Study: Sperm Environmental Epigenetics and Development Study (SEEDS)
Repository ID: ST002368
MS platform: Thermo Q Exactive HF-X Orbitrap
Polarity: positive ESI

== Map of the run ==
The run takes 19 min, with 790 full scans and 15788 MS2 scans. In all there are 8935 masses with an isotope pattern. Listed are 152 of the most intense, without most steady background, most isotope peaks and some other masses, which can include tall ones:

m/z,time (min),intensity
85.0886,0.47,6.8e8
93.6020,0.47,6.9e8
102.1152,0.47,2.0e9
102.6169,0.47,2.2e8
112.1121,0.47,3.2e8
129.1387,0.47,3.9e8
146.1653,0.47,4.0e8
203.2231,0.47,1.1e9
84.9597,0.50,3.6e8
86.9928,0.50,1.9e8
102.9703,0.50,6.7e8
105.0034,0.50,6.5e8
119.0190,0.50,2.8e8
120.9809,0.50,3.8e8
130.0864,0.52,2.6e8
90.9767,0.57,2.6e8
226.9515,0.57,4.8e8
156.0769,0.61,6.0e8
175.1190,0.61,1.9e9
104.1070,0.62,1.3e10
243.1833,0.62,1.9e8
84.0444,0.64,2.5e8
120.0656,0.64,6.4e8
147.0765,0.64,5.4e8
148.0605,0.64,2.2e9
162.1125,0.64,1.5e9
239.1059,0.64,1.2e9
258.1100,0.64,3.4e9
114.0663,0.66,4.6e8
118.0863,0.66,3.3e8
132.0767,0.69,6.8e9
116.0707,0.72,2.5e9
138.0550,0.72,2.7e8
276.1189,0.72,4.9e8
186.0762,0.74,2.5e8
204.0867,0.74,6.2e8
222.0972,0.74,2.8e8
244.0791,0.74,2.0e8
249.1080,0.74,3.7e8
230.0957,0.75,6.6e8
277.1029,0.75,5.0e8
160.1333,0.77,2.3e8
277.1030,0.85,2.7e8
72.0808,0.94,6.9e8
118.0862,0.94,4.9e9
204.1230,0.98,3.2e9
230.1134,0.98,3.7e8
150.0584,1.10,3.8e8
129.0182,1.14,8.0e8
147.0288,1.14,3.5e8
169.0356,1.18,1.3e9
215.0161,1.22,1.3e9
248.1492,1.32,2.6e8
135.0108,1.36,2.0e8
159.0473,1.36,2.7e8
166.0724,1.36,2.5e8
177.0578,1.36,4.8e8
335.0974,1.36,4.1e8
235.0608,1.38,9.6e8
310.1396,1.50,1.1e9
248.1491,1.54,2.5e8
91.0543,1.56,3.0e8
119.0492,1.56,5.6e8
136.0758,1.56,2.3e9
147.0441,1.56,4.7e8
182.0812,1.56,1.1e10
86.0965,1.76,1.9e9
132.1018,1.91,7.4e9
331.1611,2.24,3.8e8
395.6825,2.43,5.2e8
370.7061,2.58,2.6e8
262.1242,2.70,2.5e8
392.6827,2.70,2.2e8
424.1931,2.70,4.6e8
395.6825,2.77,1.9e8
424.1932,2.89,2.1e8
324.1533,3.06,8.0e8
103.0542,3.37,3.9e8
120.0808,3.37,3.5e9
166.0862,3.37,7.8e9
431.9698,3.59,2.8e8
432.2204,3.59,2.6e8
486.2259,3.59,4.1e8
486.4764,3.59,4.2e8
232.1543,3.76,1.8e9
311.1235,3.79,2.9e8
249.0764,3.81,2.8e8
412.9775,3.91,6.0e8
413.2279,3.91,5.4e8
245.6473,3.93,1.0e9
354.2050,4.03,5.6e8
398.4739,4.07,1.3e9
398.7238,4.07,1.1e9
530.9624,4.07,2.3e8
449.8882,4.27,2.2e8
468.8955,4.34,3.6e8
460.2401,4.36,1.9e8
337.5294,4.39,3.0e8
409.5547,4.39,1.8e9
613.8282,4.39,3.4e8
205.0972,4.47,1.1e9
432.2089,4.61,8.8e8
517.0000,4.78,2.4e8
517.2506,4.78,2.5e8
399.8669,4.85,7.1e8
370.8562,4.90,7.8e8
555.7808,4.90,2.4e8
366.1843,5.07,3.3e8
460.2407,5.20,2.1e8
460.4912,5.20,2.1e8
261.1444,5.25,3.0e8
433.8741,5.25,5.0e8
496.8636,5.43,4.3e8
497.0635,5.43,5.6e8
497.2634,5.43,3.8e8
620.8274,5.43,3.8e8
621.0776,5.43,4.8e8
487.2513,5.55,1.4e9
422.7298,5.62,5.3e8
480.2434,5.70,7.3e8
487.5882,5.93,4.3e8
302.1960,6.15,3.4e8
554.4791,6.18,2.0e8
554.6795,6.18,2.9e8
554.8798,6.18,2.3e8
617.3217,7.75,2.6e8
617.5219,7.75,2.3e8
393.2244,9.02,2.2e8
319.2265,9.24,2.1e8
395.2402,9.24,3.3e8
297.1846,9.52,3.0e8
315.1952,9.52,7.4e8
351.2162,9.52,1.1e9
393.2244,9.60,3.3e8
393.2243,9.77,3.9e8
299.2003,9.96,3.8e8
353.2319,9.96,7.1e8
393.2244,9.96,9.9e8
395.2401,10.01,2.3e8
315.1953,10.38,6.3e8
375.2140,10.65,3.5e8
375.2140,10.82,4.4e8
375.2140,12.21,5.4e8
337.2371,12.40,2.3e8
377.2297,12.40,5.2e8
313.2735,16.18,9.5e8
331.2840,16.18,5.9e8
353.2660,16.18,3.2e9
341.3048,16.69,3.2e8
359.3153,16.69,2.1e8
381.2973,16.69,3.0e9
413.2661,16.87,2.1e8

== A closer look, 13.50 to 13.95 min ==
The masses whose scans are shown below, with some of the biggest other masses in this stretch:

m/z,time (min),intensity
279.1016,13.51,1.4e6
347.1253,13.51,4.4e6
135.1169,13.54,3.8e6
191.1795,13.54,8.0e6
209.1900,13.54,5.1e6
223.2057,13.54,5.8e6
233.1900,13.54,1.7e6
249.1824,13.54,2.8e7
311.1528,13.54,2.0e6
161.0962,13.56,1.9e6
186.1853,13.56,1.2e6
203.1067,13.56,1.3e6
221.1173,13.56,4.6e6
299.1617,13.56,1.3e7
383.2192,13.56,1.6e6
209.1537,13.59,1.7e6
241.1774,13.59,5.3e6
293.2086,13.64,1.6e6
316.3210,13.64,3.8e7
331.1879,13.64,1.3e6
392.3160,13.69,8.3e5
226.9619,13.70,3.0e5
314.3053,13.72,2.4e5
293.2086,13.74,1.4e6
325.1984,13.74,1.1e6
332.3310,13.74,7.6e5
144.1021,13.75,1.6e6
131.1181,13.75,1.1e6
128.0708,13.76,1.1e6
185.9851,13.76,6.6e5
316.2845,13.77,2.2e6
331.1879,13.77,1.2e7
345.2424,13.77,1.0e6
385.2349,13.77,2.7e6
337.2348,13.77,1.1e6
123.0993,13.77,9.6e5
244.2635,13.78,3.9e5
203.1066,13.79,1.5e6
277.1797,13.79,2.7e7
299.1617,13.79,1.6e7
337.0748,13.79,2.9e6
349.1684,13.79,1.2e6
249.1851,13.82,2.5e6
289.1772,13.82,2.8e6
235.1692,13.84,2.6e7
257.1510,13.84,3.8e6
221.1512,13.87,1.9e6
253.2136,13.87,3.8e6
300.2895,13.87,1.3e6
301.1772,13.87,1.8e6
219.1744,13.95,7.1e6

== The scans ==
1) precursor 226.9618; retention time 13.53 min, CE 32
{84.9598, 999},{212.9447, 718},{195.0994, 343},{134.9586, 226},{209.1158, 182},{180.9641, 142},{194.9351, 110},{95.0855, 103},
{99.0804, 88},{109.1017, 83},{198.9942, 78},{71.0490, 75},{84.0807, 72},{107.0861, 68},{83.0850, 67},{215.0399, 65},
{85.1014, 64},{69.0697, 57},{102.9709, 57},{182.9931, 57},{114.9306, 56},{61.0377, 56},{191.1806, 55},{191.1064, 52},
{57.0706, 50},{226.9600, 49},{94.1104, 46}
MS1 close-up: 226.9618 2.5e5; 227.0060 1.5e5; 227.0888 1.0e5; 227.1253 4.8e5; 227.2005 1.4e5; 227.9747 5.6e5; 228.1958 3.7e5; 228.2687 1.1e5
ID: No annotation. The spectrum may be mixed.

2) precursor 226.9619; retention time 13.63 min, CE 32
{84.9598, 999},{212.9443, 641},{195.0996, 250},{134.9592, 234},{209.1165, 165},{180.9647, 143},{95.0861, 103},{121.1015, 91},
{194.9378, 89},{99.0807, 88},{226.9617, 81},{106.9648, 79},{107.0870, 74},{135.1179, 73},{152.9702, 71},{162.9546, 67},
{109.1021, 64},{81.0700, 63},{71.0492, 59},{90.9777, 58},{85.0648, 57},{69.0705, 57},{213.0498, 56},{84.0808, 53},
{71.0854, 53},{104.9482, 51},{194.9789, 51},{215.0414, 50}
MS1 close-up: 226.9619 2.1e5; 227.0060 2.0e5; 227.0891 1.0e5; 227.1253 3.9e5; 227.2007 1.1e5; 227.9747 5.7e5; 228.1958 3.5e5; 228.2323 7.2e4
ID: Unknown. The spectrum may be mixed.

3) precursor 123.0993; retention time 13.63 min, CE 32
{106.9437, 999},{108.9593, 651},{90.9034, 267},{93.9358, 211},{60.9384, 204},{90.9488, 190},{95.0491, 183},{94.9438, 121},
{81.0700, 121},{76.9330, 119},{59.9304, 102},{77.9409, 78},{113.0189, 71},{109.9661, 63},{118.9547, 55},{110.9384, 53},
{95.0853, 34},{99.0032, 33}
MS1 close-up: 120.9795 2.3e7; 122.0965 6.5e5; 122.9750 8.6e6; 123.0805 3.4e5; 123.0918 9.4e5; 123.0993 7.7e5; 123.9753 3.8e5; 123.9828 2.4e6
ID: Not annotated. The spectrum may be mixed.

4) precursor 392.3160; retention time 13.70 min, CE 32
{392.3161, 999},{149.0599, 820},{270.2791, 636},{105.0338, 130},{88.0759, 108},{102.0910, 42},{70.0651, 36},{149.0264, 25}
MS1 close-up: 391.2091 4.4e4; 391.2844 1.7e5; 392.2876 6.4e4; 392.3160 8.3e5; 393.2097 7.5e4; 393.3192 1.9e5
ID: Best ion formula, uncertain: C24H42NO3+. Confidence 0.71.
Chance of each structure for C24H41NO3 [M+H]+: CCCCCCCCCCCCCN(CCO)CCOC(=O)c1ccccc1 (in silico) 0.19 | none of these 0.81

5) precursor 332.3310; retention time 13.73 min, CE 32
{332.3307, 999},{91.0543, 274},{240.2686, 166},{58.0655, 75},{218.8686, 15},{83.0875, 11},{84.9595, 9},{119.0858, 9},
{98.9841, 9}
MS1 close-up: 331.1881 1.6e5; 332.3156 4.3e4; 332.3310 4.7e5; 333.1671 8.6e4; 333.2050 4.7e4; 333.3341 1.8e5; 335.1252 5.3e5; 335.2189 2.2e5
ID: Benzyl-dimethyl-tetradecylammonium, CCCCCCCCCCCCCC[N+](C)(C)Cc1ccccc1 or a close isomer (C23H42N, [M]+). Confidence 0.95.

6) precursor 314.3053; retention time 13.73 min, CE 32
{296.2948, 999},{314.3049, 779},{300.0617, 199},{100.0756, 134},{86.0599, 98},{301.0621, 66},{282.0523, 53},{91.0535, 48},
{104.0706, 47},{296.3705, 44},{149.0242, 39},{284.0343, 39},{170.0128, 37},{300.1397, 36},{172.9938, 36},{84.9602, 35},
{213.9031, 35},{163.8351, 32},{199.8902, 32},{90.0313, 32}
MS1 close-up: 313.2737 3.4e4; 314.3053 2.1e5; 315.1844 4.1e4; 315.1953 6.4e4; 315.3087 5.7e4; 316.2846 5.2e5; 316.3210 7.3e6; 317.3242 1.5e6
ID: Ion formula C19H40NO2+; adduct and structure open. Confidence 0.98.

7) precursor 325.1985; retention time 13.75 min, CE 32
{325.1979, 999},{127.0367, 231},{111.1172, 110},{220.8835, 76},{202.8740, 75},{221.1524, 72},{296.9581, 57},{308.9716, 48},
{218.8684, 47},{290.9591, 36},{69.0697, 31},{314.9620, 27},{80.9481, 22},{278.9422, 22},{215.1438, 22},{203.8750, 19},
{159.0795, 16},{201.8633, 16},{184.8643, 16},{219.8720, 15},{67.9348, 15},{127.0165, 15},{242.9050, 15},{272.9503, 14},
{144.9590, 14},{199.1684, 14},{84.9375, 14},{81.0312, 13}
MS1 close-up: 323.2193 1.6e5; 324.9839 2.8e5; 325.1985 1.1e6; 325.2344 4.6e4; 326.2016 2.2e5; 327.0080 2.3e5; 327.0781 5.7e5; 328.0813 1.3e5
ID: Ion C16H30NaO5+, likely [M+Na]+ of C16H30O5; structure open. Confidence 0.92.
Chance of each structure for C16H30O5 [M+Na]+: CC(C)C(=O)OCC(C)(C)C(OC(=O)C(C)(C)O)C(C)C (in silico) 0.07 | CC(C)C(=O)OC(C(C)C)C(C)(C)COC(=O)C(C)(C)O (in silico) 0.03 | none of these 0.90

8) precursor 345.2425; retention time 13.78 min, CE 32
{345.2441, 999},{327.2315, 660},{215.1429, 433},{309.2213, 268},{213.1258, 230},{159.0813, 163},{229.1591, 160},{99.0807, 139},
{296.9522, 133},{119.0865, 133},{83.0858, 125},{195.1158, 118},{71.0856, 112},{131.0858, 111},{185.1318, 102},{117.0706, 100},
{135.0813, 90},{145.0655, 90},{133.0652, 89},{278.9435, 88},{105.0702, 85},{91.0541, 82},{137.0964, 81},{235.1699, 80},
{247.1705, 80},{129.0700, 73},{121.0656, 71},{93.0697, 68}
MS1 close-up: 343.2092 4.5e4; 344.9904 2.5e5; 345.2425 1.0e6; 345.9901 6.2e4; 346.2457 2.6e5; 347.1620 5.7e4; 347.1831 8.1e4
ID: Ion formula C22H33O3+; adduct and structure open. Confidence 1.00.

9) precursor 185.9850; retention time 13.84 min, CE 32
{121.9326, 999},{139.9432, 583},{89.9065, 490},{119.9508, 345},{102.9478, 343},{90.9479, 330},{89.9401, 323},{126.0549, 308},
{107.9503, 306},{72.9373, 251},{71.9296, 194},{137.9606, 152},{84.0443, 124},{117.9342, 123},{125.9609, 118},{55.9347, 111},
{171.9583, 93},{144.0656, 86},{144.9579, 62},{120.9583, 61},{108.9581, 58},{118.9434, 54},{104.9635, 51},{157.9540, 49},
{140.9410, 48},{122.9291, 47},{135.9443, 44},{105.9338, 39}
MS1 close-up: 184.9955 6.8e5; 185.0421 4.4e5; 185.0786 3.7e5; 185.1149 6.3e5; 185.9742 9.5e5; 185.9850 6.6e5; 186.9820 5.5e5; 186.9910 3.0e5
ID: Likely inorganic or metal-containing ion. Confidence 0.80. The spectrum may be mixed.

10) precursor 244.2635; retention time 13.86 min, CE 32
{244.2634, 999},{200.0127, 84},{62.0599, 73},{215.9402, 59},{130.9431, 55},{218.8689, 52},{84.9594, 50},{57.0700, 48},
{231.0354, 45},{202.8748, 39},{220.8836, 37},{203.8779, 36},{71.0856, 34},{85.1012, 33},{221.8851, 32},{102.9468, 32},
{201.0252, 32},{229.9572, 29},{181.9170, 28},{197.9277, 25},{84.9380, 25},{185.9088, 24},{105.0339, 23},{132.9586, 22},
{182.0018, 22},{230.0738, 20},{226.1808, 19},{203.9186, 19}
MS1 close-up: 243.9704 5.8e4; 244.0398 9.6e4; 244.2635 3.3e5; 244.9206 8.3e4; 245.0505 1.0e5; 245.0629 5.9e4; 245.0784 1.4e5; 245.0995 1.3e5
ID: Ion C15H34NO+, likely [M+H]+ of C15H33NO; structure open.

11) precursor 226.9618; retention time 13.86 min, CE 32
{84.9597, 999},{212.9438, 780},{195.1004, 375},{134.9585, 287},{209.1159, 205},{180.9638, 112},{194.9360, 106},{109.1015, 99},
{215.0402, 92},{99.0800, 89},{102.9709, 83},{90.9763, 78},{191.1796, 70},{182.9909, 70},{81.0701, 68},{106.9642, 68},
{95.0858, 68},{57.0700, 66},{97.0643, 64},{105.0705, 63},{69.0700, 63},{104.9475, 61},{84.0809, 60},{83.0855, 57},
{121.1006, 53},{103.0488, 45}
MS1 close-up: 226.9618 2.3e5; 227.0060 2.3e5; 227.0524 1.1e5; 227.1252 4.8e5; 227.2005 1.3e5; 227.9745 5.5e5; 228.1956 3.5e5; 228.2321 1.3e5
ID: No annotation. The spectrum may be mixed.

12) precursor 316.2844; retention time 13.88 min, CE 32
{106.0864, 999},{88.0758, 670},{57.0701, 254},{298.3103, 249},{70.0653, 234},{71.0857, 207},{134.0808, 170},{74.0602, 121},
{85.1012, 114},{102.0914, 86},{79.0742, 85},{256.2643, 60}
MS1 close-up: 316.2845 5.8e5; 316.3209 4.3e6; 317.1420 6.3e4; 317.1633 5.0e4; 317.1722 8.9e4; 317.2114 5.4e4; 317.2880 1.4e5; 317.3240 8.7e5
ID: Ion C18H38NO3+, likely [M+H]+ of C18H37NO3; structure open. Confidence 0.70. The spectrum may be mixed.
Chance of each structure for C18H37NO3 [M+H]+: N,N-bis(2-hydroxyethyl)tetradecanamide, CCCCCCCCCCCCCC(=O)N(CCO)CCO 0.25 | none of these 0.75

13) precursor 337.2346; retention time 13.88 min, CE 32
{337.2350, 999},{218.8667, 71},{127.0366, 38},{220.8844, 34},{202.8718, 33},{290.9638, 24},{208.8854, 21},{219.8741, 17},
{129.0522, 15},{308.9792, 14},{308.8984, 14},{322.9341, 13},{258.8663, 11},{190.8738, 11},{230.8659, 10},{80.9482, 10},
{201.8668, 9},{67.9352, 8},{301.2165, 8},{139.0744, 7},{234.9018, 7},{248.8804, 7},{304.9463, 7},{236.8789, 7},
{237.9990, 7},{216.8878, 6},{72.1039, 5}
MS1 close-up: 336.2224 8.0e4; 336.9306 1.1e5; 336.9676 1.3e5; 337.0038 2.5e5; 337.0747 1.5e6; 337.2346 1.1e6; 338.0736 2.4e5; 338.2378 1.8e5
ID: Best ion formula, uncertain: C18H34NaO4+. Another ion of the same compound would help confirm this. The spectrum may be mixed.

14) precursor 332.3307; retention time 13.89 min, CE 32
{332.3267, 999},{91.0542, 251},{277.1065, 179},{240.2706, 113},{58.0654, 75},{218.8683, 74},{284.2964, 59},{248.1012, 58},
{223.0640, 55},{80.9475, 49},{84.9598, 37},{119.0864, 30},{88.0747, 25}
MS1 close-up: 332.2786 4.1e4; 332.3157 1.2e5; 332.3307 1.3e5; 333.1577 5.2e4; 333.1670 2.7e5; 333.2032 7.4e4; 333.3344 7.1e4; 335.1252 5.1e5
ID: Small ions: 91.0542 C7H7+, 58.0654 C3H8N+. The spectrum may be mixed.

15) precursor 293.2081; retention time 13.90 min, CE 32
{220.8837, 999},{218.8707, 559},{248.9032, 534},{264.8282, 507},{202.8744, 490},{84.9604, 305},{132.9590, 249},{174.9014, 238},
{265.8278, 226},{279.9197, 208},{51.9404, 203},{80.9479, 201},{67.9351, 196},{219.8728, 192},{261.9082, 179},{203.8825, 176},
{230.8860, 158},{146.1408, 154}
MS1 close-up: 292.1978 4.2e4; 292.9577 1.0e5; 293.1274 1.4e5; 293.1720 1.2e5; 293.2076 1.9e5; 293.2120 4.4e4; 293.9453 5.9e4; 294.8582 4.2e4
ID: Likely inorganic or metal-containing ion. Confidence 0.80. The spectrum may be mixed.

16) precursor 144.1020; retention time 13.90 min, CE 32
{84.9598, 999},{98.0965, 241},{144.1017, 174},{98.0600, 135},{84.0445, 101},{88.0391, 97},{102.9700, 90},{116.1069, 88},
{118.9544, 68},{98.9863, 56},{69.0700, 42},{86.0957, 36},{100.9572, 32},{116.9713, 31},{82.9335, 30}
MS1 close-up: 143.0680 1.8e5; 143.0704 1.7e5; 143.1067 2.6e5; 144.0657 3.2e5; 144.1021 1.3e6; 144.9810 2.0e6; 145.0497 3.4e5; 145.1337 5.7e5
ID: Neutral losses: CH2O2 to 98.0965, C2H6O to 98.0600. Ion formula C7H14NO2+; adduct and structure open. Much of the strong signal is not assigned to this ion.

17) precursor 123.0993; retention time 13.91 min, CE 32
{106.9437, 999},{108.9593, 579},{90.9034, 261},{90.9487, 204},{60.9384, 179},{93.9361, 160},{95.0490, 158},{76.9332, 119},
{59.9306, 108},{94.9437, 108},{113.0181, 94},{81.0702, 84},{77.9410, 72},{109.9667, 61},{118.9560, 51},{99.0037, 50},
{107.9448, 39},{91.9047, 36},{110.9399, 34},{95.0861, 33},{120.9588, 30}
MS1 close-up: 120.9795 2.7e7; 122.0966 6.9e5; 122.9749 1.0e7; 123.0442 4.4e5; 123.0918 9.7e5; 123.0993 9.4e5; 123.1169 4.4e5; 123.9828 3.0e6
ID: No annotation. The spectrum may be mixed.

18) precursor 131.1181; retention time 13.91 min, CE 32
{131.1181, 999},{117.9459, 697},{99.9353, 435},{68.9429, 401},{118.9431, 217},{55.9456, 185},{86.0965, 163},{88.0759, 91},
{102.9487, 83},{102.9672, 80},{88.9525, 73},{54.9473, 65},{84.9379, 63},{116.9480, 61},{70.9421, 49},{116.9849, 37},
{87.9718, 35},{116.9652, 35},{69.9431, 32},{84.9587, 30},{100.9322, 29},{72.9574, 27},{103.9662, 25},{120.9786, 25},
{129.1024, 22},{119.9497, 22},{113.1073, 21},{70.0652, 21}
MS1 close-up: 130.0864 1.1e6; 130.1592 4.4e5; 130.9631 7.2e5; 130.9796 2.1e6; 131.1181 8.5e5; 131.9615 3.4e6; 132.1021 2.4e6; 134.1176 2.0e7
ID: Likely inorganic or metal-containing ion. Confidence 0.80. The spectrum may be mixed.

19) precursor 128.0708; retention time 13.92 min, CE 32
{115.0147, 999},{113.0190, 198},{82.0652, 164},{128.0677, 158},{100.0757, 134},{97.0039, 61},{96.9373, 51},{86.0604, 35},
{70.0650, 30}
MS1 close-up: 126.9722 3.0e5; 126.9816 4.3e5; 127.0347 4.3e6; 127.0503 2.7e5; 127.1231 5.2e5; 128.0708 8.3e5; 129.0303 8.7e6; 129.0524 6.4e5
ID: Neutral losses: CO to 100.0757, CH2O2 to 82.0652. Best ion formula, uncertain: C6H10NO2+. This spectrum alone may not be enough to confirm it. Much of the strong signal is not assigned to this ion.

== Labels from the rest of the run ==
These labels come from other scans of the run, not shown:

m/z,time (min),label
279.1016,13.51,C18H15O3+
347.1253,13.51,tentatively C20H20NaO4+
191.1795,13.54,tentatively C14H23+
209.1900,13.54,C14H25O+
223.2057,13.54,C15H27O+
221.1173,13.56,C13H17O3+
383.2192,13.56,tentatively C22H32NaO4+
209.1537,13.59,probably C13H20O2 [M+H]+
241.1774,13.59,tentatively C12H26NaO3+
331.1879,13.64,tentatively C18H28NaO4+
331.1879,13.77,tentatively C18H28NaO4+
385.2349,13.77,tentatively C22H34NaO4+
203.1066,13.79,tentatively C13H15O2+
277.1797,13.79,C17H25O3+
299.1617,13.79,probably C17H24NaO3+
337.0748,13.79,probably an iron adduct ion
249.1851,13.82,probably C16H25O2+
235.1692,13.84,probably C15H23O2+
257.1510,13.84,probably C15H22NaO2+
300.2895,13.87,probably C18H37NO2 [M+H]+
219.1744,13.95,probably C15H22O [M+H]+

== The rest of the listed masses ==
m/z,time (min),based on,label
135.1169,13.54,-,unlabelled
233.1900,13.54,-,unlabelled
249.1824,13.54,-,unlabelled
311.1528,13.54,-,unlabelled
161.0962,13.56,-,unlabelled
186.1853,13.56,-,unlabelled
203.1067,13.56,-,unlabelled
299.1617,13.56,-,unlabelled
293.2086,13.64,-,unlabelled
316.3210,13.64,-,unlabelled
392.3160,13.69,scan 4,tentatively C24H42NO3+
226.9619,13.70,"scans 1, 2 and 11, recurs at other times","unlabelled (perhaps background, or a peak's tail)"
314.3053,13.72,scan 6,C19H40NO2+
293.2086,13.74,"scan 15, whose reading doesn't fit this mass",unlabelled
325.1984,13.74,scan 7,probably C16H30O5 [M+Na]+
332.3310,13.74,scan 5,"Benzyl-dimethyl-tetradecylammonium or an isomer, C23H42N [M]+, usually a lab contaminant"
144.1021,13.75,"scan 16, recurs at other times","probably C7H14NO2+ (the spectrum may be mixed) (perhaps background, or a peak's tail)"
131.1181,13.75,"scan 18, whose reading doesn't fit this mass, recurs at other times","unlabelled (perhaps background, or a peak's tail)"
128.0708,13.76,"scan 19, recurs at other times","tentatively C6H10NO2+ (the spectrum may be mixed) (perhaps background, or a peak's tail)"
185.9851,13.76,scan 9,probably an inorganic or metal-containing ion
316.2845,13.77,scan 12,probably C18H37NO3 [M+H]+ (the spectrum may be mixed)
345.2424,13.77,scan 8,C22H33O3+
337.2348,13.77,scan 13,tentatively C18H34NaO4+ (the spectrum may be mixed)
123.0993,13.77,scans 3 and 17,unlabelled
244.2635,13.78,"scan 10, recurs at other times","probably C15H33NO [M+H]+ (perhaps background, or a peak's tail)"
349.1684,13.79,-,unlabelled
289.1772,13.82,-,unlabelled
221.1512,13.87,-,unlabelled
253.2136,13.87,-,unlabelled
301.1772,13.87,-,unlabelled